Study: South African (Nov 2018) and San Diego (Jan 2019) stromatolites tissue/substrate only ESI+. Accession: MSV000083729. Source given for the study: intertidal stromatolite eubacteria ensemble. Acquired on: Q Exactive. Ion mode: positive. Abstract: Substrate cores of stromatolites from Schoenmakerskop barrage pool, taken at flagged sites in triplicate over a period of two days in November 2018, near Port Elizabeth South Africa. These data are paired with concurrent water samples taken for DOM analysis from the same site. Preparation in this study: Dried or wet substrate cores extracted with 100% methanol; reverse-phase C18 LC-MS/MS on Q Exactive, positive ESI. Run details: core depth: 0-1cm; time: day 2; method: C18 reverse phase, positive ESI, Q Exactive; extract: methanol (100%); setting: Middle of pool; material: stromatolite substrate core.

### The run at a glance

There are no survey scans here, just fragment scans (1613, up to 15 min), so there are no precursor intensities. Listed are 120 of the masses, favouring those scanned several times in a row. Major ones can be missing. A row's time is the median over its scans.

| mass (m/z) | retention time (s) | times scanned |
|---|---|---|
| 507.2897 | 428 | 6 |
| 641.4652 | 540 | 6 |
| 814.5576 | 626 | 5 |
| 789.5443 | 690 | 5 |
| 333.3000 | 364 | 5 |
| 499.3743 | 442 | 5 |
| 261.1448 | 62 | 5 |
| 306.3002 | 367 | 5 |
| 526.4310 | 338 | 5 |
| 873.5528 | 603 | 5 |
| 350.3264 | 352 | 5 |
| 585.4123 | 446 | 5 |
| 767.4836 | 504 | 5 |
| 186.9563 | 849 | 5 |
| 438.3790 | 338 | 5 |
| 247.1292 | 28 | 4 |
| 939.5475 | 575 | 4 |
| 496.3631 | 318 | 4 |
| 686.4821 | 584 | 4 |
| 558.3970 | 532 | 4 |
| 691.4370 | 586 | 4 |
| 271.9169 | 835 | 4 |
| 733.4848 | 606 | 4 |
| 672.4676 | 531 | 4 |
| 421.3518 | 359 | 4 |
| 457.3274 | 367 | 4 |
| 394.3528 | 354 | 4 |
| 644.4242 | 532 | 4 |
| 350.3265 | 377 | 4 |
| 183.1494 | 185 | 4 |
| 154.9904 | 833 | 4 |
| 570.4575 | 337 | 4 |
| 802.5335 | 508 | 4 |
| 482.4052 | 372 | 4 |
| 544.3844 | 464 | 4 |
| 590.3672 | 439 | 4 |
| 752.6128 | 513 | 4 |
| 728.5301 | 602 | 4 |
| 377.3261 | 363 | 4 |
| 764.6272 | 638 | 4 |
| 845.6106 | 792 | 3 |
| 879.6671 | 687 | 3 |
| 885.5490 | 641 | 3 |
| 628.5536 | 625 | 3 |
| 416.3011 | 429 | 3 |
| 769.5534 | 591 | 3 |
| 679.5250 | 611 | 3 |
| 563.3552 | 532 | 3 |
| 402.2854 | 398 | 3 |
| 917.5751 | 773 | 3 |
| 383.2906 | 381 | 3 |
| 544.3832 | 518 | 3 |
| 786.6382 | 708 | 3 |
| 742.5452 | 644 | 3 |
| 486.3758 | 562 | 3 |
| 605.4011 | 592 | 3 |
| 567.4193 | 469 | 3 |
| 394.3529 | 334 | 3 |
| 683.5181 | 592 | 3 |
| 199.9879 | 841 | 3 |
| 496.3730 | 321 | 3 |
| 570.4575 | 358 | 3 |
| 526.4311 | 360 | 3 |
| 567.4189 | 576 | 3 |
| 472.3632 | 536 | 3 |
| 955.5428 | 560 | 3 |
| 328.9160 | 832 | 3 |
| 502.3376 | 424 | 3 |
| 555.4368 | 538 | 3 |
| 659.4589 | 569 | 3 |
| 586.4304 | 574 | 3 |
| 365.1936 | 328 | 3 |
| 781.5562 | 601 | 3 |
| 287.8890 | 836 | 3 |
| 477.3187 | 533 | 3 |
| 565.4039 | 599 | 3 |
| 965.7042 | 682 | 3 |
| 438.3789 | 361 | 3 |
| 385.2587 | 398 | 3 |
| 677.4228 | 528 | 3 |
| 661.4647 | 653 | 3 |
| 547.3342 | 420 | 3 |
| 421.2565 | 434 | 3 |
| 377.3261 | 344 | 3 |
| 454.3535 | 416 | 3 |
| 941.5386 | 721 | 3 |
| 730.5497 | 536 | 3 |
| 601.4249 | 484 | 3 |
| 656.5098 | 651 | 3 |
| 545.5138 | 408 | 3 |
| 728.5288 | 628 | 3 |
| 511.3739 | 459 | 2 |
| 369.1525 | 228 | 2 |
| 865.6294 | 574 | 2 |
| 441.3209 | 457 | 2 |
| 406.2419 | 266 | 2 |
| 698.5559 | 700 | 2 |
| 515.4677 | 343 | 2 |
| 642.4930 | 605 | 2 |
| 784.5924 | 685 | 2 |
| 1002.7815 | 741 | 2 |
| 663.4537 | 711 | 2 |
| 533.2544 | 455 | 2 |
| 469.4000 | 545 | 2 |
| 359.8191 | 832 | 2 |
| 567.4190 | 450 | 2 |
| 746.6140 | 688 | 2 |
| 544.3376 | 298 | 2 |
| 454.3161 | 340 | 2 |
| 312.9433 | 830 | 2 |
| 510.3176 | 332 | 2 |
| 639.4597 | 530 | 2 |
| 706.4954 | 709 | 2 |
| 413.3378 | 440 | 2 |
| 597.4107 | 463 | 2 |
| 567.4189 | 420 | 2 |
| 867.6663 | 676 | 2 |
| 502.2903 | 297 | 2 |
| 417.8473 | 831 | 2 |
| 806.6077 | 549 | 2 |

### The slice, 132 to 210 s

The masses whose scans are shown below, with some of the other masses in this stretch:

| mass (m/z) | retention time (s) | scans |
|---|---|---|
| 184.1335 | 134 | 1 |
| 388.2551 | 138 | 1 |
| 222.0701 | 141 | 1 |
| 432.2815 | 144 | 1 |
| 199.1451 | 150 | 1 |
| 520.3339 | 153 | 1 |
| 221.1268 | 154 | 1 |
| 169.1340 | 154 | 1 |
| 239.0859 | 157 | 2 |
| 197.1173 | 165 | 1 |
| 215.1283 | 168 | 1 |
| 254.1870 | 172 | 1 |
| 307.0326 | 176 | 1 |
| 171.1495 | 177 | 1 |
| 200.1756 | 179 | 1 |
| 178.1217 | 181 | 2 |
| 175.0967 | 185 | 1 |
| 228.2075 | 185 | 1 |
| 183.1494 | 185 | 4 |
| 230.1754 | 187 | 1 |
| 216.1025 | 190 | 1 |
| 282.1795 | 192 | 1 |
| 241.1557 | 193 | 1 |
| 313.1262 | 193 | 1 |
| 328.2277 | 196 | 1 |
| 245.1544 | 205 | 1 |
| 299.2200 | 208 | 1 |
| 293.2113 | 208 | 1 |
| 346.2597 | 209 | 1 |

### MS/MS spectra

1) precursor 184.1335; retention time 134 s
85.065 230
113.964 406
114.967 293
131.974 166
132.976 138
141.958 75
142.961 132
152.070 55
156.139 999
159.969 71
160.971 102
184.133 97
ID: Composition C10H18NO2+; not identified further. Another ion of the same compound would help confirm this. Much of the strong signal is not assigned to this ion.

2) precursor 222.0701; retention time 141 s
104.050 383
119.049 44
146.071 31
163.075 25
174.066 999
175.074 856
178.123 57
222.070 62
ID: C10H12N3OS+; most likely C10H11N3OS as [M+H]+. No structure assigned.
Peak formulas, by exact mass:
- 222.070 = precursor
- 175.074 = C9H9N3O+•
- 174.066 = C9H8N3O+ loss of CH4S
- 119.049 = C8H7O+
- 104.050 = C7H6N+

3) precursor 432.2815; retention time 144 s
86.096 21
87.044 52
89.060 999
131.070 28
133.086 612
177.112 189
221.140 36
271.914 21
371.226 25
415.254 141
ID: [M+NH4]+ of C18H38O10, probably Nonaethylene glycol, OCCOCCOCCOCCOCCOCCOCCOCCOCCO. Likely class: Organooxygen compounds.
Peak formulas, by exact mass:
- 415.254 = C18H39O10+ loss of NH3
- 177.112 = C8H17O4+ (*CCOCCOCCOCCO)
- 133.086 = C6H13O3+ (*CCOCCOCCO)
- 89.060 = C4H9O2+ (*CCOCCO)
- 87.044 = C4H7O2+
Possible structures for C18H38O10 [M+NH4]+ (probability):
- Nonaethylene glycol, OCCOCCOCCOCCOCCOCCOCCOCCOCCO, p=88%
- something else, p=12%

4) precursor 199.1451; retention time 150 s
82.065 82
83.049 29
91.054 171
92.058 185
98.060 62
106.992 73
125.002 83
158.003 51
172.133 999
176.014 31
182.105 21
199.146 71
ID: Best ion formula, uncertain: C10H19N2O2+. A better scan would help confirm this.
Peak formulas, by exact mass:
- 199.146 = precursor
- 172.133 = C9H18NO2+ loss of HCN
- 98.060 = C5H8NO+
- 91.054 = C7H7+
- 82.065 = C5H8N+

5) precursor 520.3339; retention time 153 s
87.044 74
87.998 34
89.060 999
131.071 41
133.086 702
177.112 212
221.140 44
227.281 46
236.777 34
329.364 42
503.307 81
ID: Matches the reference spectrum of undecaethylene glycol. Formula C22H46O12, ion [M+NH4]+, structure C(COCCO)OCCOCCOCCOCCOCCOCCOCCOCCOCCO. Isomers are not excluded. (Organic oxygen compounds / Organooxygen compounds).
Peak formulas, by exact mass:
- 503.307 = C22H47O12+ loss of NH3
- 177.112 = C8H17O4+ (*CCOCCOCCOCCO)
- 133.086 = C6H13O3+ (*CCOCCOCCO)
- 131.071 = C6H11O3+
- 89.060 = C4H9O2+ (*CCOCCO)
- 87.044 = C4H7O2+

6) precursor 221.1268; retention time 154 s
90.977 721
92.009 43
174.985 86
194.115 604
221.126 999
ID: Best ion formula, uncertain: C10H18N2NaO2+. Another ion of the same compound would help confirm this.

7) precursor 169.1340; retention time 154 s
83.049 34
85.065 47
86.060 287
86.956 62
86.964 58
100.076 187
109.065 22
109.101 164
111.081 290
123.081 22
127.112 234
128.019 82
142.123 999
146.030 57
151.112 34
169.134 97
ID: C9H17N2O+; most likely C9H16N2O as [M+H]+. No structure assigned.
Peak formulas, by exact mass:
- 169.134 = precursor
- 142.123 = C8H16NO+ loss of HCN
- 127.112 = C8H15O+ loss of CH2N2
- 111.081 = C7H11O+ loss of C2H6N2
- 109.101 = C8H13+ loss of CH4N2O
- 100.076 = C5H10NO+ loss of C4H7N
- 86.060 = C4H8NO+ loss of C5H9N
- 85.065 = C5H9O+ loss of C4H8N2
Possible structures for C9H16N2O [M+H]+ (probability):
- 4-butylmorpholine-3-carbonitrile, CCCCN1CCOCC1C#N, p=30%
- something else, p=70%

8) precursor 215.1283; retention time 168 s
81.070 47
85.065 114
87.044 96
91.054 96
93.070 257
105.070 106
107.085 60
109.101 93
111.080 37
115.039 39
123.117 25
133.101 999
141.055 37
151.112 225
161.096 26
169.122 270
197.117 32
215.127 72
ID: A weak lead: FA 11:2;O2, C11H18O4, [M+H]+.
Peak formulas, by exact mass:
- 215.127 = precursor
- 169.122 = C10H17O2+ loss of CH2O2
- 151.112 = C10H15O+ loss of CH2O2 + H2O
- 133.101 = C10H13+
- 109.101 = C8H13+
- 107.085 = C8H11+
- 105.070 = C8H9+
- 93.070 = C7H9+
- 91.054 = C7H7+
- 87.044 = C4H7O2+
- 85.065 = C5H9O+
- 81.070 = C6H9+

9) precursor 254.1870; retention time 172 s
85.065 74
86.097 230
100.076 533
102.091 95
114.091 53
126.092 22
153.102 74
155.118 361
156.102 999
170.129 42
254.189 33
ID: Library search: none. Formula candidates: C13H24N3O2+ 0.52. The first would be C13H23N3O2 as [M+H]+. Assuming C13H24N3O2+: assigned ions: 170.129 C8H16N3O+, 156.102 C8H14NO2+, 155.118 C8H15N2O+, 153.102 C8H13N2O+, 114.091 C6H12NO+, 102.091 C5H12NO+, 100.076 C5H10NO+, 86.097 C5H12N+, 85.065 C5H9O+.

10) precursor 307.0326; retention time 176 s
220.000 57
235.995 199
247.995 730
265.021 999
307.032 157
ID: Best ion formula, uncertain: C12H11N4O2S2+.
Peak formulas, by exact mass:
- 307.032 = precursor
- 265.021 = C10H9N4OS2+ loss of C2H2O
- 247.995 = C10H6N3OS2+ loss of C2H5NO
- 235.995 = C9H6N3OS2+ loss of C3H5NO
- 220.000 = C9H6N3S2+ loss of C3H5NO2

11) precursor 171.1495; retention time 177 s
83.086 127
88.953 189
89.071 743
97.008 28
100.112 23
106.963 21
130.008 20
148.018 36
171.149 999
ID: C9H19N2O+; most likely C9H18N2O as [M+H]+. No structure assigned.
Peak formulas, by exact mass:
- 171.149 = precursor
- 89.071 = C3H9N2O+ loss of C6H10
- 83.086 = C6H11+ loss of C3H8N2O
Possible structures for C9H18N2O [M+H]+ (probability):
- 2-amino-N-cyclohexylpropanamide, CC(N)C(=O)NC1CCCCC1, p=8%
- 2-(methylamino)-N-(1-methylcyclopentyl)acetamide, CNCC(=O)NC1(C)CCCC1, p=4%
- 1-Cyclohexyl-3-ethylurea, CCNC(=O)NC1CCCCC1, p=4%
- something else, p=84%

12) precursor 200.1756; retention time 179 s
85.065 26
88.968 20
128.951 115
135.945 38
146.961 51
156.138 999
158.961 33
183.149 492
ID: Composition C10H22N3O+; not identified further.
Peak formulas, by exact mass:
- 183.149 = C10H19N2O+ loss of NH3
- 156.138 = C9H18NO+ loss of CH4N2

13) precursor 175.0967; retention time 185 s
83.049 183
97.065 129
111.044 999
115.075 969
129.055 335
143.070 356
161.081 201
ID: [M+H]+ of C8H14O4, probably Dimethyl adipate, COC(=O)CCCCC(=O)OC. Likely class: Fatty Acyls.
Peak formulas, by exact mass:
- 161.081 = C7H13O4+ loss of CH2
- 143.070 = C7H11O3+ loss of CH4O
- 129.055 = C6H9O3+ loss of C2H6O
- 115.075 = C6H11O2+ (*CCCCC(=O)OC)
- 111.044 = C6H7O2+
- 97.065 = C6H9O+ loss of C2H6O3
- 83.049 = C5H7O+ loss of C3H8O3
Possible structures for C8H14O4 [M+H]+ (probability):
- Dimethyl adipate, COC(=O)CCCCC(=O)OC, p=75%
- something else, p=25%

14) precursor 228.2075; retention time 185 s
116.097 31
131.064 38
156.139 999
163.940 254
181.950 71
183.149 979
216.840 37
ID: Best ion formula, uncertain: C12H26N3O+.
Peak formulas, by exact mass:
- 183.149 = C10H19N2O+ loss of C2H7N
- 156.139 = C9H18NO+ loss of C3H8N2

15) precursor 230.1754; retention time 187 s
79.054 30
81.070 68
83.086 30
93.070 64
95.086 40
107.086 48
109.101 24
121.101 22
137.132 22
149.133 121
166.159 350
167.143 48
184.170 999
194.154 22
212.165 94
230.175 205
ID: Composition C12H24NO3+; not identified further. Likely class: Carboxylic acids and derivatives.
Peak formulas, by exact mass:
- 230.175 = precursor
- 212.165 = C12H22NO2+ loss of H2O
- 184.170 = C11H22NO+ loss of CH2O2
- 167.143 = C11H19O+ loss of CH5NO2
- 166.159 = C11H20N+ loss of CH2O2 + H2O
- 149.133 = C11H17+
- 107.086 = C8H11+
- 95.086 = C7H11+
- 93.070 = C7H9+
- 81.070 = C6H9+

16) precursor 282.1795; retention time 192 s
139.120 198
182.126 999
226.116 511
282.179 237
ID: Best ion formula, uncertain: C12H25N3NaO3+.
Peak formulas, by exact mass:
- 282.179 = precursor
- 226.116 = C8H17N3NaO3+ loss of C4H8
- 182.126 = C7H17N3NaO+
- 139.120 = C6H16N2Na+

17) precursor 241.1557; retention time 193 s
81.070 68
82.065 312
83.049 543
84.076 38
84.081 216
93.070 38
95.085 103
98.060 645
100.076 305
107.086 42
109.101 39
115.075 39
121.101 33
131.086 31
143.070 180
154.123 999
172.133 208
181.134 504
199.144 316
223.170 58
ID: Best ion formula, uncertain: C12H21N2O3+.
Peak formulas, by exact mass:
- 199.144 = C10H19N2O2+ loss of C2H2O
- 181.134 = C10H17N2O+ loss of C2H4O2
- 172.133 = C9H18NO2+ loss of C3H3NO
- 154.123 = C9H16NO+ loss of C3H5NO2
- 143.070 = C7H11O3+ loss of C5H10N2
- 107.086 = C8H11+
- 100.076 = C5H10NO+
- 98.060 = C5H8NO+
- 95.085 = C7H11+
- 84.081 = C5H10N+
- 83.049 = C5H7O+
- 82.065 = C5H8N+
- 81.070 = C6H9+

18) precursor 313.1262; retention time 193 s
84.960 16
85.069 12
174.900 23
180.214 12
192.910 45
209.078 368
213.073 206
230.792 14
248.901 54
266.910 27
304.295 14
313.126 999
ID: C13H22NaO7+; most likely C13H22O7 as [M+Na]+. No structure assigned. A better scan would help confirm this.
Peak formulas, by exact mass:
- 313.126 = precursor
- 213.073 = C8H14NaO5+
- 209.078 = C9H14NaO4+
Possible structures for C13H22O7 [M+Na]+ (probability):
- COC(=O)CC(C)OC(=O)CC(C)OC(=O)CC(C)O, p=9%
- 4-[3-(5-hydroxypentanoyloxy)butanoyloxy]butanoic acid, CC(CC(=O)OCCCC(=O)O)OC(=O)CCCCO, p=3%
- something else, p=88%

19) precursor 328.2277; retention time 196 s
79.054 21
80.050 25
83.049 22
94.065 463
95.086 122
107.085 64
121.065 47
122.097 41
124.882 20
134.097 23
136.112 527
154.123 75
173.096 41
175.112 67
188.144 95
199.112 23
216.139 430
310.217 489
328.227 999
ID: C21H30NO2+; most likely C21H29NO2 as [M+H]+. No structure assigned. Likely class: Phenol ethers.
Peak formulas, by exact mass:
- 328.227 = precursor
- 310.217 = C21H28NO+ loss of H2O
- 216.139 = C14H18NO+
- 199.112 = C14H15O+
- 188.144 = C13H18N+
- 175.112 = C12H15O+
- 173.096 = C12H13O+
- 154.123 = C9H16NO+
- 136.112 = C9H14N+
- 134.097 = C9H12N+
- 122.097 = C8H12N+
- 121.065 = C8H9O+
- 107.085 = C8H11+
- 95.086 = C7H11+
- 94.065 = C6H8N+
- 83.049 = C5H7O+
- 80.050 = C5H6N+

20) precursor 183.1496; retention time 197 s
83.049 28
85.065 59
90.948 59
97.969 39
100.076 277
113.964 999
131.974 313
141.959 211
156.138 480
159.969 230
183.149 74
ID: Composition C10H19N2O+; not identified further. A better scan would help confirm this. Much of the strong signal is not assigned to this ion.

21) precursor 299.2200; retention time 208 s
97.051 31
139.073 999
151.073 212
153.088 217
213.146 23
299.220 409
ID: C13H27N6O2+; most likely C13H26N6O2 as [M+H]+. No structure assigned. Likely class: Triazines.
Possible structures for C13H26N6O2 [M+H]+ (probability):
- 2-N,4-N-bis(butoxymethyl)-1,3,5-triazine-2,4,6-triamine, CCCCOCNc1nc(N)nc(NCOCCCC)n1, p=42%
- 2-N,2-N-bis(butoxymethyl)-1,3,5-triazine-2,4,6-triamine, CCCCOCN(COCCCC)c1nc(N)nc(N)n1, p=22%
- something else, p=36%

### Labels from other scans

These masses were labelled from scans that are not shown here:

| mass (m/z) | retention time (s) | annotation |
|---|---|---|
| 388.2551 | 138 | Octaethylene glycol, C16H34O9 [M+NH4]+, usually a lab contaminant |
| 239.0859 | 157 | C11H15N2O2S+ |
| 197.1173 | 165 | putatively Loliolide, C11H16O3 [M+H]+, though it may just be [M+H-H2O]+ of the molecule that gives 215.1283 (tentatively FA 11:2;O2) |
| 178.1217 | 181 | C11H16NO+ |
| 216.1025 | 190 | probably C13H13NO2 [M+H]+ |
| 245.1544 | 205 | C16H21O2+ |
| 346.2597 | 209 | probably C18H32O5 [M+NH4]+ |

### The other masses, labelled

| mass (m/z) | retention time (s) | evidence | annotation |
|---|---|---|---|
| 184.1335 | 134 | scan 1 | probably C10H18NO2+ (the spectrum may be mixed) |
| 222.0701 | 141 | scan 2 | probably C10H11N3OS [M+H]+ |
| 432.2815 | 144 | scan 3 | likely Nonaethylene glycol, C18H38O10 [M+NH4]+, usually a lab contaminant |
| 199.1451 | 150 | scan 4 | tentatively C10H19N2O2+ |
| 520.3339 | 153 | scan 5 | putatively undecaethylene glycol, C22H46O12 [M+NH4]+, usually a lab contaminant |
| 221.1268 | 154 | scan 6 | tentatively C10H18N2NaO2+ |
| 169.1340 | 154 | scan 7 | probably C9H16N2O [M+H]+ |
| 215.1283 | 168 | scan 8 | tentatively FA 11:2;O2, C11H18O4 [M+H]+ |
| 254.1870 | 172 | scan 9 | unknown |
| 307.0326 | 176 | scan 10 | tentatively C12H11N4O2S2+ |
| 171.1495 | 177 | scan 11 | probably C9H18N2O [M+H]+ |
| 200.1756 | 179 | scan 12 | C10H22N3O+ |
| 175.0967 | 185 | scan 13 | likely Dimethyl adipate, C8H14O4 [M+H]+, usually a lab contaminant |
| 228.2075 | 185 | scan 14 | tentatively C12H26N3O+ |
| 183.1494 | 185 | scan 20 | probably C10H19N2O+ (the spectrum may be mixed) |
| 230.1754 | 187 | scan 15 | C12H24NO3+ |
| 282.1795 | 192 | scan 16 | tentatively C12H25N3NaO3+ |
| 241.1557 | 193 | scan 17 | tentatively C12H21N2O3+ |
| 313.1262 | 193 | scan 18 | probably C13H22O7 [M+Na]+ |
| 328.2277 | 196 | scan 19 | probably C21H29NO2 [M+H]+ |
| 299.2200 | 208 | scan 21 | probably C13H26N6O2 [M+H]+ |
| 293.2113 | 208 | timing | probably [M+H-2H2O]+ of the molecule that gives 346.2597 (C18H32O5) |

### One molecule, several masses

- At 209 s, 2 masses probably come from one molecule, C18H32O5: 346.2597 [M+NH4]+ and 293.2113 [M+H-2H2O]+.